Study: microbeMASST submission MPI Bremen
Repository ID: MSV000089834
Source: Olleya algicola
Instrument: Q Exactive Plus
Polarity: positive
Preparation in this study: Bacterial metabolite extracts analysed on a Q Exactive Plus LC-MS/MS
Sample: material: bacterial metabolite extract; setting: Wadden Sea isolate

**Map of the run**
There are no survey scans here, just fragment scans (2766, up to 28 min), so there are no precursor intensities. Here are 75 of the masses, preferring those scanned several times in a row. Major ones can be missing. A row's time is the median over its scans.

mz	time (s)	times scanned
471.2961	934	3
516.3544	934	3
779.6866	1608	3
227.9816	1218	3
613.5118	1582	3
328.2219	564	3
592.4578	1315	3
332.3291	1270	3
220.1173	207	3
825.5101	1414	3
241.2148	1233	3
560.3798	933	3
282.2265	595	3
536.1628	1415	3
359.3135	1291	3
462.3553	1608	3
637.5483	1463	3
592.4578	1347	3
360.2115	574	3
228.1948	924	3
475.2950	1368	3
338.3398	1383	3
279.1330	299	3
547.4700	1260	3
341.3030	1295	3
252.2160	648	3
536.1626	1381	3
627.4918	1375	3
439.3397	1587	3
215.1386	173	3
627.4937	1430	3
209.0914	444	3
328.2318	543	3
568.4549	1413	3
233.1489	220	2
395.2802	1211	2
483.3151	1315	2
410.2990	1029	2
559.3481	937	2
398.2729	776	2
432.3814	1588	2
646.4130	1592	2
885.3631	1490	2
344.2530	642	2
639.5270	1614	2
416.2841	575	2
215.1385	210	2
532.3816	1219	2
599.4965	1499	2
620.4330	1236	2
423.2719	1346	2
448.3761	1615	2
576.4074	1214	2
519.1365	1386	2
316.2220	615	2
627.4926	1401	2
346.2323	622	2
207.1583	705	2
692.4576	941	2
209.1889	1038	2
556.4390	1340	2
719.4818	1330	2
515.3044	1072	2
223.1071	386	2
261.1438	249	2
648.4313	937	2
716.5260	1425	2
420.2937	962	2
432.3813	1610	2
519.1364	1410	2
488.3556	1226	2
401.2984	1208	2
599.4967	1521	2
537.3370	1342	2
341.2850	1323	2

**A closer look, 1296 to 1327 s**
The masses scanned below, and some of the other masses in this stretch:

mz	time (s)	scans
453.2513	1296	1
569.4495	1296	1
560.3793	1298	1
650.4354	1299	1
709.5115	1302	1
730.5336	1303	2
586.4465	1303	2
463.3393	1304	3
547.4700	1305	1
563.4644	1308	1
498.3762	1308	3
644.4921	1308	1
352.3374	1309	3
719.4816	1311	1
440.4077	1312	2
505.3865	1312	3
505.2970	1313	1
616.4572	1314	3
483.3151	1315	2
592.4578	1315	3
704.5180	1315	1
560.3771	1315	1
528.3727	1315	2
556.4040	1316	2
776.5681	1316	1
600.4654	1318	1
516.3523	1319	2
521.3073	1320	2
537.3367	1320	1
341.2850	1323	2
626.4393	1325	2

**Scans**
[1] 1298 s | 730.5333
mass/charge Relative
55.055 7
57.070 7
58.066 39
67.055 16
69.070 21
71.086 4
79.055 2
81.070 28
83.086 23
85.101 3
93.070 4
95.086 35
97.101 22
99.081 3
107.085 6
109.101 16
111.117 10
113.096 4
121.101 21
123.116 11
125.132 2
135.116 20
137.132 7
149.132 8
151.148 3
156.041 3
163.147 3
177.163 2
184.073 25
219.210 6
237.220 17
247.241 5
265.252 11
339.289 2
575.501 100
Ion C40H77NO8P+, likely [M+H]+ of C40H76NO8P; structure open.
Annotated peaks: 55.055 C4H7+; 57.070 C4H9+; 58.066 C3H8N+; 67.055 C5H7+; 69.070 C5H9+; 81.070 C6H9+; 83.086 C6H11+; 95.086 C7H11+; 97.101 C7H13+; 107.085 C8H11+; 109.101 C8H13+; 111.117 C8H15+; 113.096 C7H13O+; 121.101 C9H13+; 123.116 C9H15+; 135.116 C10H15+; 137.132 C10H17+; 149.132 C11H17+; 184.073 C5H15NO4P+; 219.210 C16H27+; 237.220 C16H29O+; 247.241 C18H31+; 265.252 C18H33O+; 575.501 C37H67O4+
Chance of each structure for C40H76NO8P [M+H]+: 17% PE-NMe(18:1(11Z)/16:1(9Z)), CCCCCCC=CCCCCCCCCCC(=O)OCC(COP(=O)(O)OCCNC)OC(=O)CCCCCCCC=CCCCCCC; 15% PE-NMe(16:1(9Z)/18:1(9Z)), CCCCCCC=CCCCCCCCC(=O)OCC(COP(=O)(O)OCCNC)OC(=O)CCCCCCCC=CCCCCCCCC; 68% other

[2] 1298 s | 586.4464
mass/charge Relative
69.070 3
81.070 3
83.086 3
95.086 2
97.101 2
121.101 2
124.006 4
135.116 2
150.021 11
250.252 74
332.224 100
Composition C33H64NO5S+; not identified further. Class: Fatty Acyls.
Annotated peaks: 124.006 C2H6NO3S+; 150.021 C4H8NO3S+; 250.252 C17H32N+; 332.224 C17H34NO3S+
Chance of each structure: 17% CC(C)CCCCCCCCCC=CC(O)C(CS(=O)(=O)O)NC(=O)C(O)CCCCCCCCCCCC(C)C as [M+H-H2O]+ (in silico); 6% CCCCCCC=CCCCCCCCC(=O)NC(CS(=O)(=O)O)C(O)C=CCCCCCCCCCCCC as [M+H]+; 77% other

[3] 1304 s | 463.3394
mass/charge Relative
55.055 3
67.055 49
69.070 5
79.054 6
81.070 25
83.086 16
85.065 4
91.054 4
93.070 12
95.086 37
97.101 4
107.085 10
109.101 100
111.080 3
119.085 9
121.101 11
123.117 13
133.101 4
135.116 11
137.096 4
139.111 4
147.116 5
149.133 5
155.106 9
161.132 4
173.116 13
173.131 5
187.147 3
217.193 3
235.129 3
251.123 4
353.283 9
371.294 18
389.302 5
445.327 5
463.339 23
Composition C28H47O5+; not identified further.
Annotated peaks: 67.055 C5H7+; 69.070 C5H9+; 79.054 C6H7+; 81.070 C6H9+; 83.086 C6H11+; 93.070 C7H9+; 95.086 C7H11+; 97.101 C7H13+; 107.085 C8H11+; 109.101 C8H13+; 119.085 C9H11+; 121.101 C9H13+; 123.117 C9H15+; 133.101 C10H13+; 135.116 C10H15+; 137.096 C9H13O+; 139.111 C9H15O+; 147.116 C11H15+; 149.133 C11H17+; 155.106 C9H15O2+; 161.132 C12H17+; 173.116 C9H17O3+; 173.131 C13H17+; 353.283 C25H37O+; 371.294 C25H39O2+ (C3H8O3 lost); 389.302 C25H41O3+ (C3H6O2 lost); 463.339 precursor

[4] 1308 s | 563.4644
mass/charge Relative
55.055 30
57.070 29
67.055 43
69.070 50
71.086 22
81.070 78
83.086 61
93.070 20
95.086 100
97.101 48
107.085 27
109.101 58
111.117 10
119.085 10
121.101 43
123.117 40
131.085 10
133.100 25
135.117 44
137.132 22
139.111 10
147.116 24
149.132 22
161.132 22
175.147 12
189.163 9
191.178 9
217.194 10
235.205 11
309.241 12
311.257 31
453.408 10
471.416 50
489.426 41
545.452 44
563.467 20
Ion formula probably C35H63O5+.
Annotated peaks: 55.055 C4H7+; 57.070 C4H9+; 67.055 C5H7+; 69.070 C5H9+; 71.086 C5H11+; 81.070 C6H9+; 83.086 C6H11+; 93.070 C7H9+; 95.086 C7H11+; 97.101 C7H13+; 107.085 C8H11+; 109.101 C8H13+; 111.117 C8H15+; 119.085 C9H11+; 121.101 C9H13+; 123.117 C9H15+; 131.085 C10H11+; 133.100 C10H13+; 135.117 C10H15+; 137.132 C10H17+; 139.111 C9H15O+; 147.116 C11H15+; 149.132 C11H17+; 161.132 C12H17+; 175.147 C13H19+; 189.163 C14H21+; 191.178 C14H23+; 217.194 C16H25+; 235.205 C16H27O+; 309.241 C19H33O3+; 311.257 C19H35O3+; 453.408 C32H53O+; 563.467 precursor

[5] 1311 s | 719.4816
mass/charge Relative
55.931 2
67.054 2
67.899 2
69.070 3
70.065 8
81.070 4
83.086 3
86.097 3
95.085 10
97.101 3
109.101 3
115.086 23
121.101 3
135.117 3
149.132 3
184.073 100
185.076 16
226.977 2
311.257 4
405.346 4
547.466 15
Fragments with one fitting formula: 115.086 C5H11N2O+, 95.085 C7H11+, 70.065 C4H8N+. Tentative formulas, best first: C40H67N2O9+, score 0.15. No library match.

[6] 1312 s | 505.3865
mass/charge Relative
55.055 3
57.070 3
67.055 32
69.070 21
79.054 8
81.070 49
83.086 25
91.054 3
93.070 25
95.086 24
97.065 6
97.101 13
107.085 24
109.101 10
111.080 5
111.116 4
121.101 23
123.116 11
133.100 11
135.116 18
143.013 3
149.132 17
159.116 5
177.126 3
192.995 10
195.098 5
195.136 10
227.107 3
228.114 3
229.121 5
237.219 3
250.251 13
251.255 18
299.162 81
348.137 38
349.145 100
Composition C31H53O5+; not identified further.
Annotated peaks: 67.055 C5H7+; 69.070 C5H9+; 79.054 C6H7+; 81.070 C6H9+; 83.086 C6H11+; 93.070 C7H9+; 95.086 C7H11+; 97.065 C6H9O+; 97.101 C7H13+; 107.085 C8H11+; 109.101 C8H13+; 111.080 C7H11O+; 111.116 C8H15+; 121.101 C9H13+; 123.116 C9H15+; 133.100 C10H13+; 135.116 C10H15+; 149.132 C11H17+; 159.116 C12H15+; 229.121 C15H17O2+

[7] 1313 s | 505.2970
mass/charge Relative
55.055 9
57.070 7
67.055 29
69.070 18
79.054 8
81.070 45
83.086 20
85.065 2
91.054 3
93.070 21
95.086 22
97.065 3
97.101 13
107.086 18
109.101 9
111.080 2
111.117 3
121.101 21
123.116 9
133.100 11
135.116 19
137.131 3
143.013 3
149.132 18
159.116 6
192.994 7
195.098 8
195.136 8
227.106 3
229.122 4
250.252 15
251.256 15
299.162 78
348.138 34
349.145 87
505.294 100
Fragments with one fitting formula: 149.132 C11H17+, 135.116 C10H15+, 123.116 C9H15+, 121.101 C9H13+, 109.101 C8H13+, 107.086 C8H11+, 97.101 C7H13+, 95.086 C7H11+, 93.070 C7H9+, 83.086 C6H11+, 81.070 C6H9+, 79.054 C6H7+, 69.070 C5H9+, 67.055 C5H7+, 57.070 C4H9+, 55.055 C4H7+. Formula: undetermined. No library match.

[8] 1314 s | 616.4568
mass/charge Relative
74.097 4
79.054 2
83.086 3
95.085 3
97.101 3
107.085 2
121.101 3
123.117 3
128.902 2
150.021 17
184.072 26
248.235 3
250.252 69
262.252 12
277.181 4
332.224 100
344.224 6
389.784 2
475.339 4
Ion formula probably C34H66NO6S+.
Annotated peaks: 150.021 C4H8NO3S+; 250.252 C17H32N+; 262.252 C18H32N+; 332.224 C17H34NO3S+; 344.224 C18H34NO3S+

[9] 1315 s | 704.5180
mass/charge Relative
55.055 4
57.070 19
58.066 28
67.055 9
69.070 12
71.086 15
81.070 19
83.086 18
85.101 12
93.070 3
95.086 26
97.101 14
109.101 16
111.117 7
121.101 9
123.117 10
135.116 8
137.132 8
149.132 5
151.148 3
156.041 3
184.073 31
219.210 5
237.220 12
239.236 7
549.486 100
Ion C38H75NO8P+, likely [M+H]+ of C38H74NO8P; structure open.
Annotated peaks: 55.055 C4H7+; 57.070 C4H9+; 58.066 C3H8N+; 67.055 C5H7+; 69.070 C5H9+; 71.086 C5H11+; 81.070 C6H9+; 83.086 C6H11+; 85.101 C6H13+; 95.086 C7H11+; 97.101 C7H13+; 109.101 C8H13+; 111.117 C8H15+; 121.101 C9H13+; 123.117 C9H15+; 135.116 C10H15+; 137.132 C10H17+; 149.132 C11H17+; 184.073 C5H15NO4P+; 219.210 C16H27+; 237.220 C16H29O+; 239.236 C16H31O+; 549.486 C35H65O4+
Chance of each structure for C38H74NO8P [M+H]+: 45% CCCCCCC=CCCCCCCCC(=O)OC(COC(=O)CCCCCCCCCCCCCCC)COP(=O)(O)OCCNC; 3% CCCCC=CCCCCCCCC(=O)OC(COC(=O)CCCCCCCCCCCCCCCCC)COP(=O)(O)OCCNC; 52% other

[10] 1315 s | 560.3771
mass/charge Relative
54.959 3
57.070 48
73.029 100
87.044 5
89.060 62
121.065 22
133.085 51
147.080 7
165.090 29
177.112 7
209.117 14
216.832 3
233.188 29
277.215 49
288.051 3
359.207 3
Ion C29H54NO9+, likely [M+NH4]+ of C29H50O9; structure open.
Annotated peaks: 57.070 C4H9+; 73.029 C3H5O2+; 87.044 C4H7O2+; 89.060 C4H9O2+; 121.065 C8H9O+; 133.085 C6H13O3+; 147.080 C10H11O+; 165.090 C10H13O2+; 177.112 C8H17O4+; 209.117 C12H17O3+; 277.215 C18H29O2+
Chance of each structure for C29H50O9 [M+NH4]+: 16% CC(C)(C)CC(C)(C)c1ccc(OCCOCCOCCOCCOCCOCCOCCOC=O)cc1 (in silico); 84% other

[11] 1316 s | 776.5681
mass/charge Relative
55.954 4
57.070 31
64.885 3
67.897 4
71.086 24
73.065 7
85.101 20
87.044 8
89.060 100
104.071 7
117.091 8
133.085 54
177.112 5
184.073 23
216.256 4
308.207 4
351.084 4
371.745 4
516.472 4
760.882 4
Ion C38H82NO14+, likely [M+NH4]+ of C38H78O14; structure open.
Annotated peaks: 57.070 C4H9+; 71.086 C5H11+; 73.065 C4H9O+; 85.101 C6H13+; 87.044 C4H7O2+; 89.060 C4H9O2+; 117.091 C6H13O2+; 133.085 C6H13O3+; 177.112 C8H17O4+
Chance of each structure for C38H78O14 [M+NH4]+: 47% CCCCCCCCCCCCOCCOCCOCCOCCOCCOCCOCCOCCOCCOCCOCCOCCOCCO; 53% other

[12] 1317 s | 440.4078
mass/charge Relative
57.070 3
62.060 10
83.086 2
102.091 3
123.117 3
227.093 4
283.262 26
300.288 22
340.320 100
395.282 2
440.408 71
Ion C27H54NO3+, likely [M+H]+ of C27H53NO3; structure open.
Annotated peaks: 62.060 C2H8NO+; 283.262 C18H35O2+; 300.288 C18H38NO2+; 340.320 C21H42NO2+; 440.408 precursor
Chance of each structure for C27H53NO3 [M+H]+: 20% CCCCCCCCCCCCCCCC(=O)OCCN1C(C)(C)CC(O)CC1(C)C (in silico); 80% other

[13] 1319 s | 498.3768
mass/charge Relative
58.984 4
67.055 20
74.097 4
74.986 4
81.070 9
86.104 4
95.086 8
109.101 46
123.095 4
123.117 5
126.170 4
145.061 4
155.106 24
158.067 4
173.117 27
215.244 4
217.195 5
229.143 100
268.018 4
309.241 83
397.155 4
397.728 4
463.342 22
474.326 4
Ion C28H52NO6+, likely [M+NH4]+ of C28H48O6; structure open.
Annotated peaks: 67.055 C5H7+; 81.070 C6H9+; 95.086 C7H11+; 109.101 C8H13+; 123.117 C9H15+; 155.106 C9H15O2+; 173.117 C9H17O3+; 217.195 C16H25+; 229.143 C12H21O4+; 309.241 C19H33O3+; 463.342 C28H47O5+ (H2O + NH3 lost)

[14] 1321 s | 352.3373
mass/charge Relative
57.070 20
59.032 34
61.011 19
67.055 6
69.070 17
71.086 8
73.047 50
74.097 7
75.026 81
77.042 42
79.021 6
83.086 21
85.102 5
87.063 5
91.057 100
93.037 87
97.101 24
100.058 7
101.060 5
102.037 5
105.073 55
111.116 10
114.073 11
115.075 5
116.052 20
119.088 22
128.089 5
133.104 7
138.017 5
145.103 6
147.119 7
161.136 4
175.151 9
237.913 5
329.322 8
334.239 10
Fragments with one fitting formula: 111.116 C8H15+, 101.060 C5H9O2+, 97.101 C7H13+, 83.086 C6H11+, 74.097 C4H12N+, 71.086 C5H11+, 69.070 C5H9+, 67.055 C5H7+, 57.070 C4H9+. Formula: undetermined. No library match.

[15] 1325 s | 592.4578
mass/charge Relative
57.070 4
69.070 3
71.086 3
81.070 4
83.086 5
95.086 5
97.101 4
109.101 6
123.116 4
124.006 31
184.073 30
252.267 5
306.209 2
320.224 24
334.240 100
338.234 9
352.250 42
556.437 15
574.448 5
Ion C32H66NO6S+, likely [M+H]+ of C32H65NO6S; structure open.
Annotated peaks: 81.070 C6H9+; 83.086 C6H11+; 95.086 C7H11+; 109.101 C8H13+; 124.006 C2H6NO3S+; 252.267 C17H34N+; 320.224 C16H34NO3S+; 334.240 C17H36NO3S+; 338.234 C16H36NO4S+; 352.250 C17H38NO4S+; 556.437 C32H62NO4S+ (2 H2O lost); 574.448 C32H64NO5S+ (H2O lost)
Chance of each structure for C32H65NO6S [M+H]+: 23% CC(C)CCCCCCCCCCCC(O)C(CS(=O)(=O)O)NC(=O)C(O)CCCCCCCCCCC(C)C; 3% CCCCCCCCCCCCCCC(O)C(CS(=O)(=O)O)NC(=O)C(O)CCCCCCCCCCCCC; 74% other

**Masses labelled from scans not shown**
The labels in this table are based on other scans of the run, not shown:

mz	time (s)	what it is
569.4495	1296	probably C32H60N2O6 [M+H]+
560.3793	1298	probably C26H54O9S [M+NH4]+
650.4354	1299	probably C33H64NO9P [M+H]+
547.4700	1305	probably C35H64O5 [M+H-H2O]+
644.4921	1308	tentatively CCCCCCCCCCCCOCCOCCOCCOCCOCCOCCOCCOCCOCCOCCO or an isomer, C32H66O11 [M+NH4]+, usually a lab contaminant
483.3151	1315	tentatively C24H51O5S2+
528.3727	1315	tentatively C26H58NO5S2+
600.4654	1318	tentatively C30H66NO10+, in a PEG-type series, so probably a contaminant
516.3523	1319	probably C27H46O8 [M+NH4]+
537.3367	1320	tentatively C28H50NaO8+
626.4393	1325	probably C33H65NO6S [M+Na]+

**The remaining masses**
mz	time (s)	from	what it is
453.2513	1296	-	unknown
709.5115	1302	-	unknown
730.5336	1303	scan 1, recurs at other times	probably C40H76NO8P [M+H]+ (perhaps background, or a peak's tail)
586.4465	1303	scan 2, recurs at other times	C33H64NO5S+ (perhaps background, or a peak's tail)
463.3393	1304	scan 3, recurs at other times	C28H47O5+ (perhaps background, or a peak's tail)
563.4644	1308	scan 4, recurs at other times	tentatively C35H63O5+ (perhaps background, or a peak's tail)
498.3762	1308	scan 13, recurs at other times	probably C28H48O6 [M+NH4]+ (perhaps background, or a peak's tail)
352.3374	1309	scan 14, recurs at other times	unknown (perhaps background, or a peak's tail)
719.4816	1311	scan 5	unknown
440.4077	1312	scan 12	probably C27H53NO3 [M+H]+
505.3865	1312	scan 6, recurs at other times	C31H53O5+ (perhaps background, or a peak's tail)
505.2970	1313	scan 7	unknown
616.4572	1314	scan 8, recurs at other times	tentatively C34H66NO6S+ (perhaps background, or a peak's tail)
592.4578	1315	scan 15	probably C32H65NO6S [M+H]+
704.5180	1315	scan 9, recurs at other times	probably C38H74NO8P [M+H]+ (perhaps background, or a peak's tail)
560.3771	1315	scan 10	probably C29H50O9 [M+NH4]+
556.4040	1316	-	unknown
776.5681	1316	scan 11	probably C38H78O14 [M+NH4]+
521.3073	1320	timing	probably [M+Na]+ of the molecule that gives 516.3523 (C27H46O8)
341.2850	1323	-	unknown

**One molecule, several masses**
- At 1319 s, 2 masses probably come from one molecule, C27H46O8: 516.3523 [M+NH4]+ and 521.3073 [M+Na]+.